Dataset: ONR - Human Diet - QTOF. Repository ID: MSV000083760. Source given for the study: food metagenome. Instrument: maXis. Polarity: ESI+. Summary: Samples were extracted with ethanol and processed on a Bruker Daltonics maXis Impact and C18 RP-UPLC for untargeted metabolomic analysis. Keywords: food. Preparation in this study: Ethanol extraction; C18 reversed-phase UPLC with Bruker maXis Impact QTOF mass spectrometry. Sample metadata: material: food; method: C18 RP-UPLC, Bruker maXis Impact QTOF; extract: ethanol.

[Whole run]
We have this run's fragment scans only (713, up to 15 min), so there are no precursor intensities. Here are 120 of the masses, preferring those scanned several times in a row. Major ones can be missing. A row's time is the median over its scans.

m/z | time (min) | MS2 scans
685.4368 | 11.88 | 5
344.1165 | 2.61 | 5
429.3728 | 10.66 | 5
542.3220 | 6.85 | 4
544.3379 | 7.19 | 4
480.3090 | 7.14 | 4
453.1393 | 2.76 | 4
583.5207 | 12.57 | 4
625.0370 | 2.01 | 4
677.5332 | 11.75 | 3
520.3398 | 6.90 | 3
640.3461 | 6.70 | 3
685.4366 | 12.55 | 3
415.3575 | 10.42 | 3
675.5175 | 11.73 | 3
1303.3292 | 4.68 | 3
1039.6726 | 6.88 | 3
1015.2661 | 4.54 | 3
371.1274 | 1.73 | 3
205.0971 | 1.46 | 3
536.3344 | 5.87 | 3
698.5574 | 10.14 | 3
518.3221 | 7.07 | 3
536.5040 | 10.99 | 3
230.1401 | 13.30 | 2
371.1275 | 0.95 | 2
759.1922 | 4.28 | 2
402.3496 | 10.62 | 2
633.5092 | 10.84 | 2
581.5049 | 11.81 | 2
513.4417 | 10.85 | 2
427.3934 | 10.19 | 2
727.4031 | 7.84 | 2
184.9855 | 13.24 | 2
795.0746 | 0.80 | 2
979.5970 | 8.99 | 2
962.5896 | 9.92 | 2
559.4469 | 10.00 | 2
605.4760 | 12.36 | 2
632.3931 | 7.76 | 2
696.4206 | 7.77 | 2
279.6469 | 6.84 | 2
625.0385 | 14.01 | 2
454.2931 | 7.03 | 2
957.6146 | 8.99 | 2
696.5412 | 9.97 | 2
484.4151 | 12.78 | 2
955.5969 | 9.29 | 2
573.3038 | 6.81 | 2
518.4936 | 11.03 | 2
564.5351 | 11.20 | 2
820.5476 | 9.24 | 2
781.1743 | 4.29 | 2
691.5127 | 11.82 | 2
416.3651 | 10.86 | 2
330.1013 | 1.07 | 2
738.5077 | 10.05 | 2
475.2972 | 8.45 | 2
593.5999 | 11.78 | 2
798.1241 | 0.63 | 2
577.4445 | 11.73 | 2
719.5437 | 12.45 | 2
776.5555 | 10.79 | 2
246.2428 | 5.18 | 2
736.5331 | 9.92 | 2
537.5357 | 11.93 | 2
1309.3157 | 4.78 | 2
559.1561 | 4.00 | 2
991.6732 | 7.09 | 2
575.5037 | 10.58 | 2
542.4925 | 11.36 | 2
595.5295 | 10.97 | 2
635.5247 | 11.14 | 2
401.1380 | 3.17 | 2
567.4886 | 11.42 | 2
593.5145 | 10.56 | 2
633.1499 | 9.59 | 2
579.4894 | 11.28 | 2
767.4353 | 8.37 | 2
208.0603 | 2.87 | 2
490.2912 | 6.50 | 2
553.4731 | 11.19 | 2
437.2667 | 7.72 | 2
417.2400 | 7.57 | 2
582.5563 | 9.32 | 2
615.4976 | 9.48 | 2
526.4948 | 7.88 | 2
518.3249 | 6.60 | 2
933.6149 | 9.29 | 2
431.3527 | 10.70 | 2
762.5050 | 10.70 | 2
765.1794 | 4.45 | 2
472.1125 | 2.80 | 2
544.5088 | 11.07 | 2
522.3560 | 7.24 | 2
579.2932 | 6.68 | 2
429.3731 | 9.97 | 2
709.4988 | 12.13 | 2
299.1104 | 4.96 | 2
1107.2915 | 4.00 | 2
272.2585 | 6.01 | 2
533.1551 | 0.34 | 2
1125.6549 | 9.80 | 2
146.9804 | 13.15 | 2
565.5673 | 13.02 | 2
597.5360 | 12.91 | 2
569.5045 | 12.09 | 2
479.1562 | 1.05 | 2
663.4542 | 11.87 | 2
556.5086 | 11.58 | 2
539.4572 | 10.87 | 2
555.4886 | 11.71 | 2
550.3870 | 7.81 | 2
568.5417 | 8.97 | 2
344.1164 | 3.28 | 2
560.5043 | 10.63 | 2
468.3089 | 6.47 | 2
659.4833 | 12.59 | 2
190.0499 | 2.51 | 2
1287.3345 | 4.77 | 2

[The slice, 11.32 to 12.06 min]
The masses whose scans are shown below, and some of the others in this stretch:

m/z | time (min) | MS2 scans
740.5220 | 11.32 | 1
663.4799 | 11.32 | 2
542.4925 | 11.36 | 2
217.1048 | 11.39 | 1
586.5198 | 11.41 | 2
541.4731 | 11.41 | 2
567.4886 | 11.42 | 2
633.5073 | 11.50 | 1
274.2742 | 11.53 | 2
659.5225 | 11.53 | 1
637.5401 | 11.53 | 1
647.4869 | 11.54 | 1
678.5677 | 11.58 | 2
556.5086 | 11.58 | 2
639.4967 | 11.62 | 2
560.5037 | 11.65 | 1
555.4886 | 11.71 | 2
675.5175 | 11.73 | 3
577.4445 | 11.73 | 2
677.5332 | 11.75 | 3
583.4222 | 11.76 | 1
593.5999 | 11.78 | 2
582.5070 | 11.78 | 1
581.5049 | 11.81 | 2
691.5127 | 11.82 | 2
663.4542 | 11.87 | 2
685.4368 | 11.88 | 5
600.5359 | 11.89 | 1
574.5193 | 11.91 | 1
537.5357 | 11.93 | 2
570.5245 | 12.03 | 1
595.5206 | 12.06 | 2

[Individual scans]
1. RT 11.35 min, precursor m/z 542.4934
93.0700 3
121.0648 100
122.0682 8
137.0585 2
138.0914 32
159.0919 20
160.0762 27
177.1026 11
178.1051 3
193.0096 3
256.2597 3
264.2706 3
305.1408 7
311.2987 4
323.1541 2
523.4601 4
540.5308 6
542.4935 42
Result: Low-mass fragments fit 159.0919 C10H11N2+, 138.0914 C8H12NO+, 121.0648 C8H9O+. Formula candidates: C36H64NO2+, score 0.49. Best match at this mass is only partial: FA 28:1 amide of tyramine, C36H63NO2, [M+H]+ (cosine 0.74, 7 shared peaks).

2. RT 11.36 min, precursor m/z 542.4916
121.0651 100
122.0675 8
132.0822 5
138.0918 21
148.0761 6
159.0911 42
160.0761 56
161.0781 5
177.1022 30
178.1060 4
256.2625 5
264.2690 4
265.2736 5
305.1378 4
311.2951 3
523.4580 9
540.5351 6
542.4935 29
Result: Ion formula probably C34H65NNaO2+. This ion alone may not settle the call.

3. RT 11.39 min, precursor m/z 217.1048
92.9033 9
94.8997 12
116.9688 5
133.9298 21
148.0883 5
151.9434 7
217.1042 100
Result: Likely inorganic or metal-containing ion.

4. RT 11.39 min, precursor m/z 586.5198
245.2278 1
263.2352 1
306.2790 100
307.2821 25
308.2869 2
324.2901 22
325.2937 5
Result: Likely formula C38H67NO3 ([M+H]+, ion C38H68NO3+). Class: Fatty Acyls.
Assigned peaks:
- 324.2901: C20H38NO2+
- 306.2790: C20H36NO+
Structure candidates for C38H67NO3 [M+H]+, most likely first:
- CCCCCC=CCC=CCCCCCCCC(=O)NCCOC(=O)CCCCCCCC=CCC=CCCCCC (in silico) (18%)
- CCCCCC=CCC=CCCCCCCCC(=O)N(CCO)C(=O)CCCCCCCC=CCC=CCCCCC (4%)
- not listed (78%)

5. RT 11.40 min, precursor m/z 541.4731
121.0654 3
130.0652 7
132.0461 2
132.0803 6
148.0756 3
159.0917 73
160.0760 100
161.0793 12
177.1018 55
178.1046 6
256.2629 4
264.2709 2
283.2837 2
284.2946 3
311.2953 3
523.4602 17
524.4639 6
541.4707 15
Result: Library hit: CCCCCCCCCCCCCCCCCCCCCCCCC(=O)NCCc1c[nH]c2ccc(O)cc12; C35H60N2O2; [M+H]+. Branching and double-bond position are not determined by this spectrum.
Assigned peaks:
- 541.4707: C35H61N2O2+ (precursor)
- 177.1018: C10H13N2O+
- 160.0760: C10H10NO+
- 159.0917: C10H11N2+
- 148.0756: C9H10NO+
- 132.0803: C9H10N+
- 130.0652: C9H8N+
- 121.0654: C8H9O+

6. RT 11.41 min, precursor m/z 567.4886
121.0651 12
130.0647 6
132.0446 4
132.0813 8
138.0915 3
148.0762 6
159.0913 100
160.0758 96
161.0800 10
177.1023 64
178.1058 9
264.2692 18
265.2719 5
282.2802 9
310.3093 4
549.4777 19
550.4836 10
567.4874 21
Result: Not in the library, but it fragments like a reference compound (CCCCCCCCCCCCCCCCCCCCCCCCC(=O)NCCc1c[nH]c2ccc(O)cc12) offset by +26.0157 = +C2H2. Formula C37H62N2O2, [M+H]+. Likely change: C2H2 more (two carbons and a double bond).
Assigned peaks:
- 567.4874: C37H63N2O2+ (precursor)
- 550.4836: C37H62N2O+•
- 549.4777: C37H61N2O+ loss of H2O
- 177.1023: C10H13N2O+
- 160.0758: C10H10NO+
- 159.0913: C10H11N2+
- 148.0762: C9H10NO+
- 138.0915: C8H12NO+
- 132.0813: C9H10N+
- 132.0446: C8H6NO+
- 130.0647: C9H8N+
- 121.0651: C8H9O+

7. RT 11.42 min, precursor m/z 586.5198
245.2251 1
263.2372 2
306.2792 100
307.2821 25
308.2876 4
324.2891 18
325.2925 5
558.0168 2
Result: Likely formula C38H67NO3 ([M+H]+, ion C38H68NO3+).
Assigned peaks:
- 324.2891: C20H38NO2+
- 306.2792: C20H36NO+
Structure candidates for C38H67NO3 [M+H]+, most likely first:
- CCCCCC=CCC=CCCCCCCCC(=O)NCCOC(=O)CCCCCCCC=CCC=CCCCCC (in silico) (18%)
- CCCCCC=CCC=CCCCCCCCC(=O)N(CCO)C(=O)CCCCCCCC=CCC=CCCCCC (4%)
- not listed (78%)

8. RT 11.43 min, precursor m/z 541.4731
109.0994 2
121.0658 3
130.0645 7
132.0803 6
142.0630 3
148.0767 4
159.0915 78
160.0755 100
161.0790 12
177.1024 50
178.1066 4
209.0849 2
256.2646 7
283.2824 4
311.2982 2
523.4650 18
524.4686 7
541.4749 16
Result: Level 2: C35H60N2O2 | [M+H]+ | CCCCCCCCCCCCCCCCCCCCCCCCC(=O)NCCc1c[nH]c2ccc(O)cc12 Chain isomers are possible.
Assigned peaks:
- 541.4749: C35H61N2O2+ (precursor)
- 177.1024: C10H13N2O+
- 160.0755: C10H10NO+
- 159.0915: C10H11N2+
- 148.0767: C9H10NO+
- 132.0803: C9H10N+
- 130.0645: C9H8N+
- 121.0658: C8H9O+

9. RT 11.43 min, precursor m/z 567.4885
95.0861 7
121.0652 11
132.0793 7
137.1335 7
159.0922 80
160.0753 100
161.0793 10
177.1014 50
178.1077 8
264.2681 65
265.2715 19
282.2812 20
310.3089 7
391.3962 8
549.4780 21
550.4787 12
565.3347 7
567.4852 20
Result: Mass differences fit H2O to 549.4780. Formula candidates: C37H63N2O2+, score 0.89. Top candidate: [M+H]+ of C37H62N2O2. Assuming C37H63N2O2+: fragments: 549.4780 C37H61N2O+, 264.2681 C18H34N+, 177.1014 C10H13N2O+, 160.0753 C10H10NO+, 159.0922 C10H11N2+, 137.1335 C10H17+, 121.0652 C8H9O+, 95.0861 C7H11+.

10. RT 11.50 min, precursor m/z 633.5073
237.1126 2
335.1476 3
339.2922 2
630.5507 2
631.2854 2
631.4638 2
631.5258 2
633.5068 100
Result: Ion formula probably C37H70NaO6+. This scan alone may not settle the call.

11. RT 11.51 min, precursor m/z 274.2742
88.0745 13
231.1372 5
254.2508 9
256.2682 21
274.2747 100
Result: Ion formula C16H36NO2+; adduct and structure open.

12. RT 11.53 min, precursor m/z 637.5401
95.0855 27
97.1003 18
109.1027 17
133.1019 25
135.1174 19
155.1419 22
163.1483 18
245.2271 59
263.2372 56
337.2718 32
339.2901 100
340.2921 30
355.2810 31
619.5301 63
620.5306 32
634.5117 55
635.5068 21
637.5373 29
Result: Ion formula probably C39H73O6+.
Assigned peaks:
- 637.5373: C39H73O6+ (precursor)
- 619.5301: C39H71O5+ loss of H2O
- 339.2901: C21H39O3+
- 263.2372: C18H31O+
- 245.2271: C18H29+
- 163.1483: C12H19+
- 135.1174: C10H15+
- 133.1019: C10H13+
- 97.1003: C7H13+
- 95.0855: C7H11+

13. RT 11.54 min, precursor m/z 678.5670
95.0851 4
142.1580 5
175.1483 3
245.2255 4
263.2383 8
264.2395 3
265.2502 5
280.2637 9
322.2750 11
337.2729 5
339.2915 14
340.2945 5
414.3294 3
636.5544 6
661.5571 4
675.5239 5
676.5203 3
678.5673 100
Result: Ion formula C41H76NO6+; adduct and structure open.
Assigned peaks:
- 678.5673: C41H76NO6+ (precursor)
- 636.5544: C39H74NO5+ loss of C2H2O
- 339.2915: C24H37N+•
- 337.2729: C21H37O3+
- 322.2750: C20H36NO2+
- 280.2637: C18H34NO+
- 245.2255: C18H29+
- 175.1483: C13H19+
- 95.0851: C7H11+

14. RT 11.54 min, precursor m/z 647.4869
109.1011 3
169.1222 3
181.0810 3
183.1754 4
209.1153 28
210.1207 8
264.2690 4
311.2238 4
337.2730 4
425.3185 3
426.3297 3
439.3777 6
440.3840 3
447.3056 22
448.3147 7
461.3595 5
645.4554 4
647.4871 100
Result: Low-mass fragments fit 169.1222 C10H17O2+, 109.1011 C8H13+.

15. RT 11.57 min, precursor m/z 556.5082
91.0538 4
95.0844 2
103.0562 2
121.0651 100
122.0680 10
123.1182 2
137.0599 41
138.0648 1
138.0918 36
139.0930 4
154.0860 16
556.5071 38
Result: Ion formula C37H66NO2+; adduct and structure open.
Assigned peaks:
- 556.5071: C37H66NO2+ (precursor)
- 154.0860: C8H12NO2+
- 138.0918: C8H12NO+
- 137.0599: C8H9O2+
- 121.0651: C8H9O+

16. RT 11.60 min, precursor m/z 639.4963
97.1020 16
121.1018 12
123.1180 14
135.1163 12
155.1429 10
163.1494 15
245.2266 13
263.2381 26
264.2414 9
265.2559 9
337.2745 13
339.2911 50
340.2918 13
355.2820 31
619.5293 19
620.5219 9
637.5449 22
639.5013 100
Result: Ion formula probably C41H67O5+. This scan alone may not settle the call.

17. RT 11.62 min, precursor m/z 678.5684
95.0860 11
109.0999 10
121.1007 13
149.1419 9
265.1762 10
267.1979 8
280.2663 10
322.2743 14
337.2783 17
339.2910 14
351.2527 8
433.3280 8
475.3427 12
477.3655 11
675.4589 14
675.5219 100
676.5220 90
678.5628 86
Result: Low-mass fragments fit 121.1007 C9H13+, 95.0860 C7H11+.

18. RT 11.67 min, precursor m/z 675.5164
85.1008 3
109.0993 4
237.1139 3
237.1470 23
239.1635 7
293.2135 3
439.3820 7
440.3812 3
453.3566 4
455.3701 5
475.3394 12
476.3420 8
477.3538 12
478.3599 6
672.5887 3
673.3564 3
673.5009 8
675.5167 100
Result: Ion formula probably C39H72NaO7+.
Assigned peaks:
- 675.5167: C39H72NaO7+ (precursor)
- 477.3538: C27H50NaO5+
- 475.3394: C27H48NaO5+
- 455.3701: C25H52NaO5+
- 239.1635: C14H23O3+
- 237.1470: C12H22NaO3+
- 85.1008: C6H13+

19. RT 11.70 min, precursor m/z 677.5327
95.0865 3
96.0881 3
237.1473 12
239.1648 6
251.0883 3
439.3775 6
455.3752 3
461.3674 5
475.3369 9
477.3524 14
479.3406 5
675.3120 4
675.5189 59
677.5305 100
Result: Ion formula probably C39H74NaO7+.

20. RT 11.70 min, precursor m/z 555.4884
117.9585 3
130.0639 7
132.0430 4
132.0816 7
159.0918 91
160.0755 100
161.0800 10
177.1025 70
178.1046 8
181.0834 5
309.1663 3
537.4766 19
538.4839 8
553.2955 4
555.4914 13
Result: Likely N-[2-(5-hydroxy-1H-indol-3-yl)ethyl]hexacosanamide, CCCCCCCCCCCCCCCCCCCCCCCCCC(=O)NCCc1c[nH]c2ccc(O)cc12 or a close isomer (C36H62N2O2, [M+H]+).
Assigned peaks:
- 555.4914: C36H63N2O2+ (precursor)
- 537.4766: C36H61N2O+ loss of H2O
- 177.1025: C10H13N2O+
- 160.0755: C10H10NO+
- 159.0918: C10H11N2+
- 132.0816: C9H10N+

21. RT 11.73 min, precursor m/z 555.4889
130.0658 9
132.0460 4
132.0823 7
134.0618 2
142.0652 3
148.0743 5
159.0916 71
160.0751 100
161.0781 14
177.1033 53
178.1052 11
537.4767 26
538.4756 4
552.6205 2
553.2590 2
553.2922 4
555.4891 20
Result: Mass differences fit H2O to 537.4767. Low-mass fragments fit 159.0916 C10H11N2+, 130.0658 C9H8N+.

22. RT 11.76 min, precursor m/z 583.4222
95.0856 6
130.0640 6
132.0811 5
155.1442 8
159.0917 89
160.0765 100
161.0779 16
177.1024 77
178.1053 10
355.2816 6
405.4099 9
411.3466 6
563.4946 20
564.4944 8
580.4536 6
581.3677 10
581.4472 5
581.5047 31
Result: Ion formula probably C34H55N4O4+.
Assigned peaks:
- 411.3466: C25H47O4+
- 177.1024: C10H13N2O+
- 160.0765: C10H10NO+
- 159.0917: C10H11N2+
- 132.0811: C9H10N+
- 95.0856: C7H11+

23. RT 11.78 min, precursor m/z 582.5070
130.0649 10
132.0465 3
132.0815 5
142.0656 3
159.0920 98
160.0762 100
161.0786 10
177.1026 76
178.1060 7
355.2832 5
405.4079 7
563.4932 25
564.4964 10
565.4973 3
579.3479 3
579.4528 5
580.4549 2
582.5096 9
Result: Likely formula C38H64N2O2 ([M+H]+, ion C38H65N2O2+). Class: Indoles and derivatives. What was isolated is the M+1 isotope of that ion.

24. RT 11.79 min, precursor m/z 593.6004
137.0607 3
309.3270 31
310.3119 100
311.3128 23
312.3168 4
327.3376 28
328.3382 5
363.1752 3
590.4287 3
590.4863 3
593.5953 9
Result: Likely CCCCCCCCCCCCCCCCCC(=O)NCCNC(=O)CCCCCCCCCCCCCCCCC or a close isomer (C38H76N2O2, [M+H]+).
Assigned peaks:
- 593.5953: C38H77N2O2+ (precursor)
- 327.3376: C20H43N2O+
- 310.3119: C20H40NO+
- 309.3270: C20H41N2+

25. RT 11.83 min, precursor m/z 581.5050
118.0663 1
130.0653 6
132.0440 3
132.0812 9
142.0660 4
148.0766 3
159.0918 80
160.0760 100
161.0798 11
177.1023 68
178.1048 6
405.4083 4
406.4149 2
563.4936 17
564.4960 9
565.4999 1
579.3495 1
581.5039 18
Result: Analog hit: FA 26:1 amide of serotonin | [M+H]+ | delta +28.0313 | +C2H4. That gives C38H64N2O2 ([M+H]+). Suggests C2H4 more (chain two carbons longer, or two methyls).
Assigned peaks:
- 581.5039: C38H65N2O2+ (precursor)
- 563.4936: C38H63N2O+ loss of H2O
- 405.4083: C28H53O+
- 177.1023: C10H13N2O+
- 160.0760: C10H10NO+
- 159.0918: C10H11N2+
- 148.0766: C9H10NO+
- 142.0660: C10H8N+
- 132.0812: C9H10N+
- 132.0440: C8H6NO+
- 130.0653: C9H8N+

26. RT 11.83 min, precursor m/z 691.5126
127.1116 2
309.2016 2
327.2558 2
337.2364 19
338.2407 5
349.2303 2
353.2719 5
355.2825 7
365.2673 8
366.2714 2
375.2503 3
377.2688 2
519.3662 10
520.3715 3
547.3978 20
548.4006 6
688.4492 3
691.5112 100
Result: Likely formula C39H72O8 ([M+Na]+, ion C39H72NaO8+).
Assigned peaks:
- 691.5112: C39H72NaO8+ (precursor)
- 547.3978: C31H56NaO6+
- 519.3662: C29H52NaO6+
- 377.2688: C23H37O4+
- 375.2503: C21H36NaO4+
- 365.2673: C20H38NaO4+
- 355.2825: C19H40NaO4+
- 127.1116: C8H15O+
Structure candidates for C39H72O8 [M+Na]+, most likely first:
- CCCCCCCCCC(=O)OCCCCCCCC(=O)OCC(COC(=O)CCCCCCC)OC(=O)CCCCCCCCC (in silico) (11%)
- not listed (89%)

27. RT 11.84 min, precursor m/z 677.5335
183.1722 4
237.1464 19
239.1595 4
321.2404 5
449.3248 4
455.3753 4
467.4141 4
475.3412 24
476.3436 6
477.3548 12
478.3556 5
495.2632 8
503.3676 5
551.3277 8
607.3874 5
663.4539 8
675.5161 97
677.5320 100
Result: Ion formula probably C39H74NaO7+.

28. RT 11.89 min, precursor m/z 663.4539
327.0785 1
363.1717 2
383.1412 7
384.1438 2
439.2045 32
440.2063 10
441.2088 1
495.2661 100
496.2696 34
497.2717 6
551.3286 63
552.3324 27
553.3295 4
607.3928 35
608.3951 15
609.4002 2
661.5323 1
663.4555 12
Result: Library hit: Tris(2,4-di-tert-butylphenyl)phosphate; C42H63O4P; [M+H]+; c1cc(OP(=O)(Oc2ccc(C(C)(C)C)cc2C(C)(C)C)Oc2ccc(C(C)(C)C)cc2C(C)(C)C)c(C(C)(C)C)cc1C(C)(C)C.
Assigned peaks:
- 663.4555: C42H64O4P+ (precursor)
- 607.3928: C38H56O4P+ loss of C4H8
- 551.3286: C34H48O4P+
- 495.2661: C30H40O4P+
- 439.2045: C26H32O4P+
- 383.1412: C22H24O4P+
- 327.0785: C18H16O4P+

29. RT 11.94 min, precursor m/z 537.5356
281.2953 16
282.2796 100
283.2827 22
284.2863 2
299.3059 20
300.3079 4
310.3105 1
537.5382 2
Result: Tentatively N-[2-(hexadecanoylamino)ethyl]hexadecanamide, CCCCCCCCCCCCCCCC(=O)NCCNC(=O)CCCCCCCCCCCCCCC or a related isomer (C34H68N2O2, [M+H]+).
Assigned peaks:
- 537.5382: C34H69N2O2+ (precursor)
- 299.3059: C18H39N2O+
- 282.2796: C18H36NO+
- 281.2953: C18H37N2+

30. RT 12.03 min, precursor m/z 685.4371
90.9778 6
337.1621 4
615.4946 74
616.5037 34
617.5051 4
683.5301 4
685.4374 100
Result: Elutes with scan 28, and together they fit one molecule, C42H63O4P, as [M+H]+ there and [M+Na]+ here. The ion is then C42H63NaO4P+.

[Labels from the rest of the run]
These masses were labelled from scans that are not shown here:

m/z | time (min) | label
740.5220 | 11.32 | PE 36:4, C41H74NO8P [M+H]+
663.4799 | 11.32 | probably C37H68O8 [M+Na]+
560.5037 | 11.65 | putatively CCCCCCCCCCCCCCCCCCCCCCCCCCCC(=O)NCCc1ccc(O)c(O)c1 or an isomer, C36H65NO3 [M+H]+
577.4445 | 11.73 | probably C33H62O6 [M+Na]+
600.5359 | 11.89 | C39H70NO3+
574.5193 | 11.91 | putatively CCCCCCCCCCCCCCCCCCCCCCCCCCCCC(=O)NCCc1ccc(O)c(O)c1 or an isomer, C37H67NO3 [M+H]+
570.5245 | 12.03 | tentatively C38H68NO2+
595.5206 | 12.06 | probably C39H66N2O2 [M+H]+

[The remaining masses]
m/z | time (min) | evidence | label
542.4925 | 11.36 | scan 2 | tentatively C34H65NNaO2+
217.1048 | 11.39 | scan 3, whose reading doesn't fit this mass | not assigned
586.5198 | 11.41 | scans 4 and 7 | probably C38H67NO3 [M+H]+
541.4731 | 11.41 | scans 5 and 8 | putatively CCCCCCCCCCCCCCCCCCCCCCCCC(=O)NCCc1c[nH]c2ccc(O)cc12 or an isomer, C35H60N2O2 [M+H]+
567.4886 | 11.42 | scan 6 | probably C37H62N2O2 [M+H]+
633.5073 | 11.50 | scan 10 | tentatively C37H70NaO6+
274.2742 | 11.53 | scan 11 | probably C16H36NO2+
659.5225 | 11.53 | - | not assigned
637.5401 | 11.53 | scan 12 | tentatively C39H73O6+
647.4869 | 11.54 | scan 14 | not assigned
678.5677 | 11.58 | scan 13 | C41H76NO6+
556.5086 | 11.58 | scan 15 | C37H66NO2+
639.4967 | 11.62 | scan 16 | tentatively C41H67O5+
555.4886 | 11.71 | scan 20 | likely N-[2-(5-hydroxy-1H-indol-3-yl)ethyl]hexacosanamide or an isomer, C36H62N2O2 [M+H]+
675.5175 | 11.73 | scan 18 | tentatively C39H72NaO7+
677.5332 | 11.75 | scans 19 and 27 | tentatively C39H74NaO7+
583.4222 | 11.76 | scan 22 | tentatively C34H55N4O4+
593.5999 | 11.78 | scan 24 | likely CCCCCCCCCCCCCCCCCC(=O)NCCNC(=O)CCCCCCCCCCCCCCCCC or an isomer, C38H76N2O2 [M+H]+, usually a lab contaminant
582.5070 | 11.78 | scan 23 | perhaps an isotope peak of C38H65N2O2+
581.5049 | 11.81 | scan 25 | probably C38H64N2O2 [M+H]+
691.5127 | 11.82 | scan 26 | probably C39H72O8 [M+Na]+
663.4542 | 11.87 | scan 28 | putatively Tris(2,4-di-tert-butylphenyl)phosphate, C42H63O4P [M+H]+, usually a lab contaminant
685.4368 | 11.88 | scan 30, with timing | probably [M+Na]+ of the molecule that gives 663.4542 (putatively Tris(2,4-di-tert-butylphenyl)phosphate), usually a lab contaminant
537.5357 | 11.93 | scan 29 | tentatively N-[2-(hexadecanoylamino)ethyl]hexadecanamide or an isomer, C34H68N2O2 [M+H]+, usually a lab contaminant

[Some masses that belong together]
- At 11.87 min, 2 masses probably come from one molecule, putatively Tris(2,4-di-tert-butylphenyl)phosphate (C42H63O4P), usually a lab contaminant: 663.4542 [M+H]+ and 685.4368 [M+Na]+.